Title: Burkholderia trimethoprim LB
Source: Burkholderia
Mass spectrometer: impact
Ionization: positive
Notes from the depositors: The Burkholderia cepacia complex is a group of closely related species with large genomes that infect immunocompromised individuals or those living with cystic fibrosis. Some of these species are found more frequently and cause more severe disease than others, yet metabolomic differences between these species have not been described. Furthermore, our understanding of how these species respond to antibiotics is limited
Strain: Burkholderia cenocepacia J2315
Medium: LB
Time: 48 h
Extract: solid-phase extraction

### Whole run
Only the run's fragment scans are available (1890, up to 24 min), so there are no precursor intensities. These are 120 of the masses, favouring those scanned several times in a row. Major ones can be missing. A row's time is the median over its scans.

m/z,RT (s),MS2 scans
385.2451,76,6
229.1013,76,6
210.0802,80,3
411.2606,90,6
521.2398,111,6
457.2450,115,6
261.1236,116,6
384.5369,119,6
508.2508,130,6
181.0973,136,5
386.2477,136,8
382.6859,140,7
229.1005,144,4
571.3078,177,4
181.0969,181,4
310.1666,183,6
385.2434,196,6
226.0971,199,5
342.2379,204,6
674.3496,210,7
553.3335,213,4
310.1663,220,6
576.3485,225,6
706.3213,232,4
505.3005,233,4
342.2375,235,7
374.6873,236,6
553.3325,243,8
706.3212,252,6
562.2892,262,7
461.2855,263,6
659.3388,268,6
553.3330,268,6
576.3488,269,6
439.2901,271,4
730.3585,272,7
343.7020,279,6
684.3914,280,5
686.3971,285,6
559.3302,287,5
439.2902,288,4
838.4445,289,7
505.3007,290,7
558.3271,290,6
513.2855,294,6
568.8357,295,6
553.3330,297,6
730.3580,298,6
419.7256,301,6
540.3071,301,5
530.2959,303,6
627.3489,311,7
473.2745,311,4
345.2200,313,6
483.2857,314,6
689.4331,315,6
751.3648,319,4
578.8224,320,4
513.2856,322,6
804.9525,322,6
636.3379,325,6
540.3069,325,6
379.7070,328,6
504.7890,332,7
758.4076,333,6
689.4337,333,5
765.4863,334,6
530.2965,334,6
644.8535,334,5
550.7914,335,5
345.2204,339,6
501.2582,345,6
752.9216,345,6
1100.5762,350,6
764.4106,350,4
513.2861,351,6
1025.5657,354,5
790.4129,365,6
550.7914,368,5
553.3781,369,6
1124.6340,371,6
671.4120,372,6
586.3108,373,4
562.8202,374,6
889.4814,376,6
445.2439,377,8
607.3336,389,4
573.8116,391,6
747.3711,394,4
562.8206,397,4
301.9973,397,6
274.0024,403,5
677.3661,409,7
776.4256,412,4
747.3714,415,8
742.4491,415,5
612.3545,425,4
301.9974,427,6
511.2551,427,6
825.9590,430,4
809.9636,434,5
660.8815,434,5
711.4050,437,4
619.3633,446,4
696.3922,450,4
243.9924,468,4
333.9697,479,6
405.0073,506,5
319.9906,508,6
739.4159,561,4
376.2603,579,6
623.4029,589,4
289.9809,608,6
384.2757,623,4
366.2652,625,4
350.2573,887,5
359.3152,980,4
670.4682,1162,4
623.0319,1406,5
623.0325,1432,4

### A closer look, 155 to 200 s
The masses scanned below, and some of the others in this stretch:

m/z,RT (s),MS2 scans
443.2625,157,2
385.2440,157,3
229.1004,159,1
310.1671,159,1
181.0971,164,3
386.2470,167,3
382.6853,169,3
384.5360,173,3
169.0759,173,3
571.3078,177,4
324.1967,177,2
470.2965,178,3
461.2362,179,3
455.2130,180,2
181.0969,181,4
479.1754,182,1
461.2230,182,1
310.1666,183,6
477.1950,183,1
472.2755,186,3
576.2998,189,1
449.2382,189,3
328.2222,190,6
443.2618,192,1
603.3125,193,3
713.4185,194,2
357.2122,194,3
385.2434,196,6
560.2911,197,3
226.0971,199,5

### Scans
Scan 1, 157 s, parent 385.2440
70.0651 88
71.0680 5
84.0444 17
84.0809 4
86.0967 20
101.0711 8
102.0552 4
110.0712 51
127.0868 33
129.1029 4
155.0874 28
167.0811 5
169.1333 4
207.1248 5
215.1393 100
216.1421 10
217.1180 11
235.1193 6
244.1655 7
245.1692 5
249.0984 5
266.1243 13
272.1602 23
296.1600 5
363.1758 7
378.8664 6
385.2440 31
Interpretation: Fragment formulas: 215.1393 C10H19N2O3+, 127.0868 C6H11N2O+, 110.0712 C5H8N3+, 70.0651 C4H8N+. C18H33N4O5+; most likely C18H32N4O5 as [M+H]+. No structure assigned. Class: Polypeptides.
Candidates for C18H32N4O5 [M+H]+, with the chance of each: CC(C)CC(N)C(=O)NCC(=O)N1CCCC1C(=O)NC(C(=O)O)C(C)C (in silico) (8%); CCC(C)C(N)C(=O)NCC(=O)N1CCCC1C(=O)NC(C(=O)O)C(C)C (in silico) (4%); other (88%)

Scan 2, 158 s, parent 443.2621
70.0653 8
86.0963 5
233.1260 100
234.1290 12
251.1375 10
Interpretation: Peaks explained: 86.0963 C5H12N+, 70.0653 C4H8N+. Composition C22H36N4NaO4+; not identified further.

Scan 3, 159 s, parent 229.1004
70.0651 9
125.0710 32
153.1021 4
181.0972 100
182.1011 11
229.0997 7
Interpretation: Peaks explained: 181.0972 C9H13N2O2+, 153.1021 C8H13N2O+, 125.0710 C6H9N2O+, 70.0651 C4H8N+. [M+H]+ of C10H16N2O2S; a weak lead is cyclo(methionylpropyl), CSCCC1NC(=O)C2CCCN2C1=O or something close to it.

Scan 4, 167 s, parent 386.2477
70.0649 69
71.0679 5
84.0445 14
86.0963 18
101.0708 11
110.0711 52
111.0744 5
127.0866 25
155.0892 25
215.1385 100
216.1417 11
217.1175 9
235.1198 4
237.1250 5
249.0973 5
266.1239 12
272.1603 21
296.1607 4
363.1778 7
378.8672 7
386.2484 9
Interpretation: C18H33N4O5+; most likely C18H32N4O5 as [M+H]+. No structure assigned. Class: Polypeptides. What was isolated is the M+1 isotope of that ion.

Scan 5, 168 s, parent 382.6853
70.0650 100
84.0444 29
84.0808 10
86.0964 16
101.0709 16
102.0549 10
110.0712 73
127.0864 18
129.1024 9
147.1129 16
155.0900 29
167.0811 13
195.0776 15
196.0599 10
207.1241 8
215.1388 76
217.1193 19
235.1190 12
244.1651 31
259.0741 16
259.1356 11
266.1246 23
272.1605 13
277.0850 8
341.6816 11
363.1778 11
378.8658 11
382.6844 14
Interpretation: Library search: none. Formula: undetermined. Low-mass fragments fit 102.0549 C4H8NO2+, 101.0709 C4H9N2O+, 86.0964 C5H12N+, 84.0808 C5H10N+, 70.0650 C4H8N+. Commonly read as 86.0964 (leucine or isoleucine immonium), 70.0650 (proline immonium), though other structures fit.

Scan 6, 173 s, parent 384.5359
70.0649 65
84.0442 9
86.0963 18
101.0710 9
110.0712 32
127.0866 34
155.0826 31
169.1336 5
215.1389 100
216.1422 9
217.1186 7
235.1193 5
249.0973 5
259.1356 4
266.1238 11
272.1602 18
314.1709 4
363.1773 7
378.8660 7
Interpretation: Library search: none. Formula: undetermined. Low-mass fragments fit 101.0710 C4H9N2O+, 86.0963 C5H12N+, 70.0649 C4H8N+. Commonly read as 86.0963 (leucine or isoleucine immonium), 70.0649 (proline immonium), though other structures fit.

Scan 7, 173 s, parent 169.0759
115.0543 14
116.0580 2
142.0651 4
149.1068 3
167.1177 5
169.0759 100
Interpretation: Peaks explained: 142.0651 C10H8N+, 115.0543 C9H7+. Tentatively Norharman, c1ccc2c(c1)[nH]c1cnccc12 (C11H8N2, [M+H]+). Class: Indoles and derivatives.
Candidates for C11H8N2 [M+H]+, with the chance of each: Norharman, c1ccc2c(c1)[nH]c1cnccc12 (55%); 5-Carboline, c1ccc2c(c1)[nH]c1ccncc12 (4%); other (41%)

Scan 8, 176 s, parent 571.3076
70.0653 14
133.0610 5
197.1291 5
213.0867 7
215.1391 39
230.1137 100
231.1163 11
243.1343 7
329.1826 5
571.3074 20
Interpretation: Fragments: 230.1137 C9H16N3O4+, 215.1391 C10H19N2O3+, 70.0653 C4H8N+. C25H43N6O9+; most likely C25H42N6O9 as [M+H]+. No structure assigned. Class: Polypeptides.
Candidates for C25H42N6O9 [M+H]+, with the chance of each: CCC(C)C(NC(=O)C(N)CCC(=O)O)C(=O)NC(C(=O)N1CCCC1C(=O)NC(CC(N)=O)C(=O)O)C(C)C (49%); other (51%)

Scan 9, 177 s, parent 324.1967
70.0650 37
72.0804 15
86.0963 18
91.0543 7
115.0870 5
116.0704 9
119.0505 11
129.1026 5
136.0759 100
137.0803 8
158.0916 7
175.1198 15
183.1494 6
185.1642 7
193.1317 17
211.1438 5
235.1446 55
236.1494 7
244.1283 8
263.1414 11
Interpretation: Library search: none. Formula: undetermined. Low-mass fragments fit 116.0704 C5H10NO2+, 86.0963 C5H12N+, 72.0804 C4H10N+, 70.0650 C4H8N+. Commonly read as 86.0963 (leucine or isoleucine immonium), 70.0650 (proline immonium), though other structures fit.

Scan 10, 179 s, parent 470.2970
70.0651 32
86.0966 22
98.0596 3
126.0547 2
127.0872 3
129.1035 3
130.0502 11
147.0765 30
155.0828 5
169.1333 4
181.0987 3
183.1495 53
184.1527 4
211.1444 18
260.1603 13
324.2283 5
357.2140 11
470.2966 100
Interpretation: C22H40N5O6+; most likely C22H39N5O6 as [M+H]+. No structure assigned. Class: Polypeptides.

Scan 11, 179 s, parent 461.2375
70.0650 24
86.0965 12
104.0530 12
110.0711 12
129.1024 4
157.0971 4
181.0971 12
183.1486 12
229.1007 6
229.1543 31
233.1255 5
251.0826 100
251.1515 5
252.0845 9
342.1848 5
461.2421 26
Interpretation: C20H37N4O6S+; most likely C20H36N4O6S as [M+H]+. No structure assigned. Class: Carboxylic acids and derivatives. A better scan would help confirm this.
Candidates for C20H36N4O6S [M+H]+, with the chance of each: CCC(C)C(NC(=O)C1CCCN1C(=O)C(CCSC)NC(=O)C(N)C(C)O)C(=O)O (in silico) (9%); CSCCC(NC(=O)C(N)C(C)O)C(=O)N1CCCC1C(=O)NC(CC(C)C)C(=O)O (in silico) (4%); other (87%)

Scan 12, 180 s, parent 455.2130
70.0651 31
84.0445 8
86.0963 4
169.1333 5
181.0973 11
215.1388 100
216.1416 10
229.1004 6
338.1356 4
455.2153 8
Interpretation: C20H31N4O8+; most likely C20H30N4O8 as [M+H]+. No structure assigned.
Candidates for C20H30N4O8 [M+H]+, with the chance of each: CC(C)C(NC(=O)C1CCCN1C(=O)C(CCC(=O)O)NC(=O)C1CCC(=O)N1)C(=O)O (in silico) (20%); other (80%)

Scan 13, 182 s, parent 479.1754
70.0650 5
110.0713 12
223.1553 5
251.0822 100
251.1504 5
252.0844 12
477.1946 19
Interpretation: Peaks explained: 110.0713 C5H8N3+, 70.0650 C4H8N+. Ion formula probably C20H32N4NaO4S2+.

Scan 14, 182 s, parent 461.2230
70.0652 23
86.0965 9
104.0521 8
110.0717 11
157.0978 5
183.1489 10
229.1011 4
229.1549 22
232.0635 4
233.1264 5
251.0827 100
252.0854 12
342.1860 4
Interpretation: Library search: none. Formula: undetermined. Low-mass fragments fit 86.0965 C5H12N+, 70.0652 C4H8N+. Commonly read as 70.0652 (proline immonium), though other structures fit.

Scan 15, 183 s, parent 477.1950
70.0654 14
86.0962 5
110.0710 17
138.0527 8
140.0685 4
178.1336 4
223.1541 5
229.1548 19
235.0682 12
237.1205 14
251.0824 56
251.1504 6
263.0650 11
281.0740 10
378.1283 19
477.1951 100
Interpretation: Elutes with scan 12, and together they fit one molecule, C20H30N4O8, as [M+H]+ there and [M+Na]+ here. The ion is then C20H30N4NaO8+.
Candidates for C20H30N4O8 [M+Na]+, with the chance of each: CC(C)C(NC(=O)C1CCCN1C(=O)C(CCC(=O)O)NC(=O)C1CCC(=O)N1)C(=O)O (in silico) (15%); other (85%)

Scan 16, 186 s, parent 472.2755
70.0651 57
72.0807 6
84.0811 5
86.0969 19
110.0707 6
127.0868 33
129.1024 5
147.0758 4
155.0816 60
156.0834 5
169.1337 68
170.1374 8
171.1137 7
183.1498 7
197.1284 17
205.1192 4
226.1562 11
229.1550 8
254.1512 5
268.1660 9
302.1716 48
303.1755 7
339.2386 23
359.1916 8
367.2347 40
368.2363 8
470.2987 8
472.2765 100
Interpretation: C21H38N5O7+; most likely C21H37N5O7 as [M+H]+. No structure assigned. Class: Polypeptides. A better scan would help confirm this.
Candidates for C21H37N5O7 [M+H]+, with the chance of each: CC(C)CC(N)C(=O)NCC(=O)N1CCCC1C(=O)NC(C(=O)NC(CO)C(=O)O)C(C)C (in silico) (7%); CCC(C)C(N)C(=O)NCC(=O)N1CCCC1C(=O)NC(C(=O)NC(CO)C(=O)O)C(C)C (in silico) (4%); other (89%)

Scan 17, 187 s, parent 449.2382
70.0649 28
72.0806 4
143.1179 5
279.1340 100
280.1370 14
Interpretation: Fragment formulas: 279.1340 C14H19N2O4+, 143.1179 C7H15N2O+, 70.0649 C4H8N+. C22H33N4O6+; most likely C22H32N4O6 as [M+H]+. No structure assigned.

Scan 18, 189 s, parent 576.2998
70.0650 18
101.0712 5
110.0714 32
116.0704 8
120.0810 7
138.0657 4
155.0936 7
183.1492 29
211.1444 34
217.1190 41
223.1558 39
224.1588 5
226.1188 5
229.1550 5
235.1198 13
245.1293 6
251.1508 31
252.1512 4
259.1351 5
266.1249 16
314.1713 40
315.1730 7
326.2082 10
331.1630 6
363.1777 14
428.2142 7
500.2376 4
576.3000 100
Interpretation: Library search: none. Formula: undetermined. Low-mass fragments fit 116.0704 C5H10NO2+, 101.0712 C4H9N2O+, 70.0650 C4H8N+. Commonly read as 70.0650 (proline immonium), though other structures fit.

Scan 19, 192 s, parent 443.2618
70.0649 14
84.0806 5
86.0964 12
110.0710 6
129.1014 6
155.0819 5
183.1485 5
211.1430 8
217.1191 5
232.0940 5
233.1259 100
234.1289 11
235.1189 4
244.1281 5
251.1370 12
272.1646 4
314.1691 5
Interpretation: Peaks explained: 129.1014 C6H13N2O+, 110.0710 C5H8N3+, 86.0964 C5H12N+, 70.0649 C4H8N+. Composition C22H36N4NaO4+; not identified further.

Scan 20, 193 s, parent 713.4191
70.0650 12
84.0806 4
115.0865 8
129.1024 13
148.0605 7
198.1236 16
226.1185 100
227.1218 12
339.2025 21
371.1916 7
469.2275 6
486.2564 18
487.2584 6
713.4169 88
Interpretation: Fragment formulas: 226.1185 C10H16N3O3+, 198.1236 C9H16N3O2+, 129.1024 C6H13N2O+, 115.0865 C5H11N2O+, 84.0806 C5H10N+, 70.0650 C4H8N+. C32H57N8O10+; most likely C32H56N8O10 as [M+H]+. No structure assigned.

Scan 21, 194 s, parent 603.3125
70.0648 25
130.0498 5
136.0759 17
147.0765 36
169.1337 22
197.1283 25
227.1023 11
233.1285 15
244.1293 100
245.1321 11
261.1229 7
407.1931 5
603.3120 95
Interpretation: Assigned ions: 244.1293 C10H18N3O4+, 197.1283 C10H17N2O2+, 147.0765 C5H11N2O3+. Likely CC(C)C(N)C(=O)N1CCCC1C(=O)NC(Cc1ccc(O)cc1)C(=O)N1CCCC1C(=O)NC(CCC(N)=O)C(=O)O or a close isomer (C29H42N6O8, [M+H]+). Class: Polypeptides.

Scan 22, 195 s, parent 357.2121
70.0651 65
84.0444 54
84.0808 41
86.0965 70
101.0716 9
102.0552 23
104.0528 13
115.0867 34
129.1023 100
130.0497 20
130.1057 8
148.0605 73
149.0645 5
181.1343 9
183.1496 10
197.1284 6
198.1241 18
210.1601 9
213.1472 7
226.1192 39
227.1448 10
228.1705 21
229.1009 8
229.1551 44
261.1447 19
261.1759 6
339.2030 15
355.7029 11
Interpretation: Fragment formulas: 148.0605 C5H10NO4+, 129.1023 C6H13N2O+, 86.0965 C5H12N+, 70.0651 C4H8N+. C16H29N4O5+; most likely C16H28N4O5 as [M+H]+. No structure assigned.

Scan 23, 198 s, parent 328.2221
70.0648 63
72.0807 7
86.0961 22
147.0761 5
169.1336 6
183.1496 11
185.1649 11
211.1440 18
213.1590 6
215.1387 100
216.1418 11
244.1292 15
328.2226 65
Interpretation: Peaks explained: 215.1387 C10H19N2O3+, 70.0648 C4H8N+. C16H30N3O4+; most likely C16H29N3O4 as [M+H]+. No structure assigned.
Candidates for C16H29N3O4 [M+H]+, with the chance of each: Ile-Pro-Val, CCC(C)C(N)C(=O)N1CCCC1C(=O)NC(C(=O)O)C(C)C (28%); Leu-Pro-Val, CC(C)CC(N)C(=O)N1CCCC1C(=O)NC(C(=O)O)C(C)C (10%); CCC(C)C(NC(=O)C1CCCN1C(=O)C(N)C(C)C)C(=O)O (3%); other (59%)

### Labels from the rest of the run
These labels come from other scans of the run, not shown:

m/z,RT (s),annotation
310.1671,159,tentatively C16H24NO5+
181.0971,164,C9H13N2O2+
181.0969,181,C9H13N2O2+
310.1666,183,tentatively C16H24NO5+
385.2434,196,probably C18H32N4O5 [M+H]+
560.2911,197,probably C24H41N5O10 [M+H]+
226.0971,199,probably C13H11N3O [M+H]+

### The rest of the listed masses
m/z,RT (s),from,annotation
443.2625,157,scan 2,C22H36N4NaO4+
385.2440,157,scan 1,probably C18H32N4O5 [M+H]+
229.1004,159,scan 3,"tentatively cyclo(methionylpropyl) or an isomer, C10H16N2O2S [M+H]+"
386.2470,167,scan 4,perhaps an isotope peak of C18H33N4O5+
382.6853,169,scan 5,unknown
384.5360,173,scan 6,unknown
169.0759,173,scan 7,"tentatively Norharman, C11H8N2 [M+H]+"
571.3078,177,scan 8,probably C25H42N6O9 [M+H]+
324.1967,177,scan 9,unknown
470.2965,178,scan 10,probably C22H39N5O6 [M+H]+
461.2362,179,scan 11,probably C20H36N4O6S [M+H]+
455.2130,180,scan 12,probably C20H30N4O8 [M+H]+
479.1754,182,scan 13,tentatively C20H32N4NaO4S2+
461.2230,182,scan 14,unknown
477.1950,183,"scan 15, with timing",probably [M+Na]+ of the molecule that gives 455.2130 (C20H30N4O8)
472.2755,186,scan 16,probably C21H37N5O7 [M+H]+
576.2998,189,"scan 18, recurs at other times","unknown (perhaps background, or a peak's tail)"
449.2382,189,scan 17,probably C22H32N4O6 [M+H]+
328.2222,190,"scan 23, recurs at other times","probably C16H29N3O4 [M+H]+ (perhaps background, or a peak's tail)"
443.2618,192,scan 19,C22H36N4NaO4+
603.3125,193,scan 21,"likely CC(C)C(N)C(=O)N1CCCC1C(=O)NC(Cc1ccc(O)cc1)C(=O)N1CCCC1C(=O)NC(CCC(N)=O)C(=O)O or an isomer, C29H42N6O8 [M+H]+"
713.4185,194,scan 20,probably C32H56N8O10 [M+H]+
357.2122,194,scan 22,probably C16H28N4O5 [M+H]+

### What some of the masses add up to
- At 180 s, 2 masses probably come from one molecule, C20H30N4O8: 455.2130 [M+H]+ and 477.1950 [M+Na]+.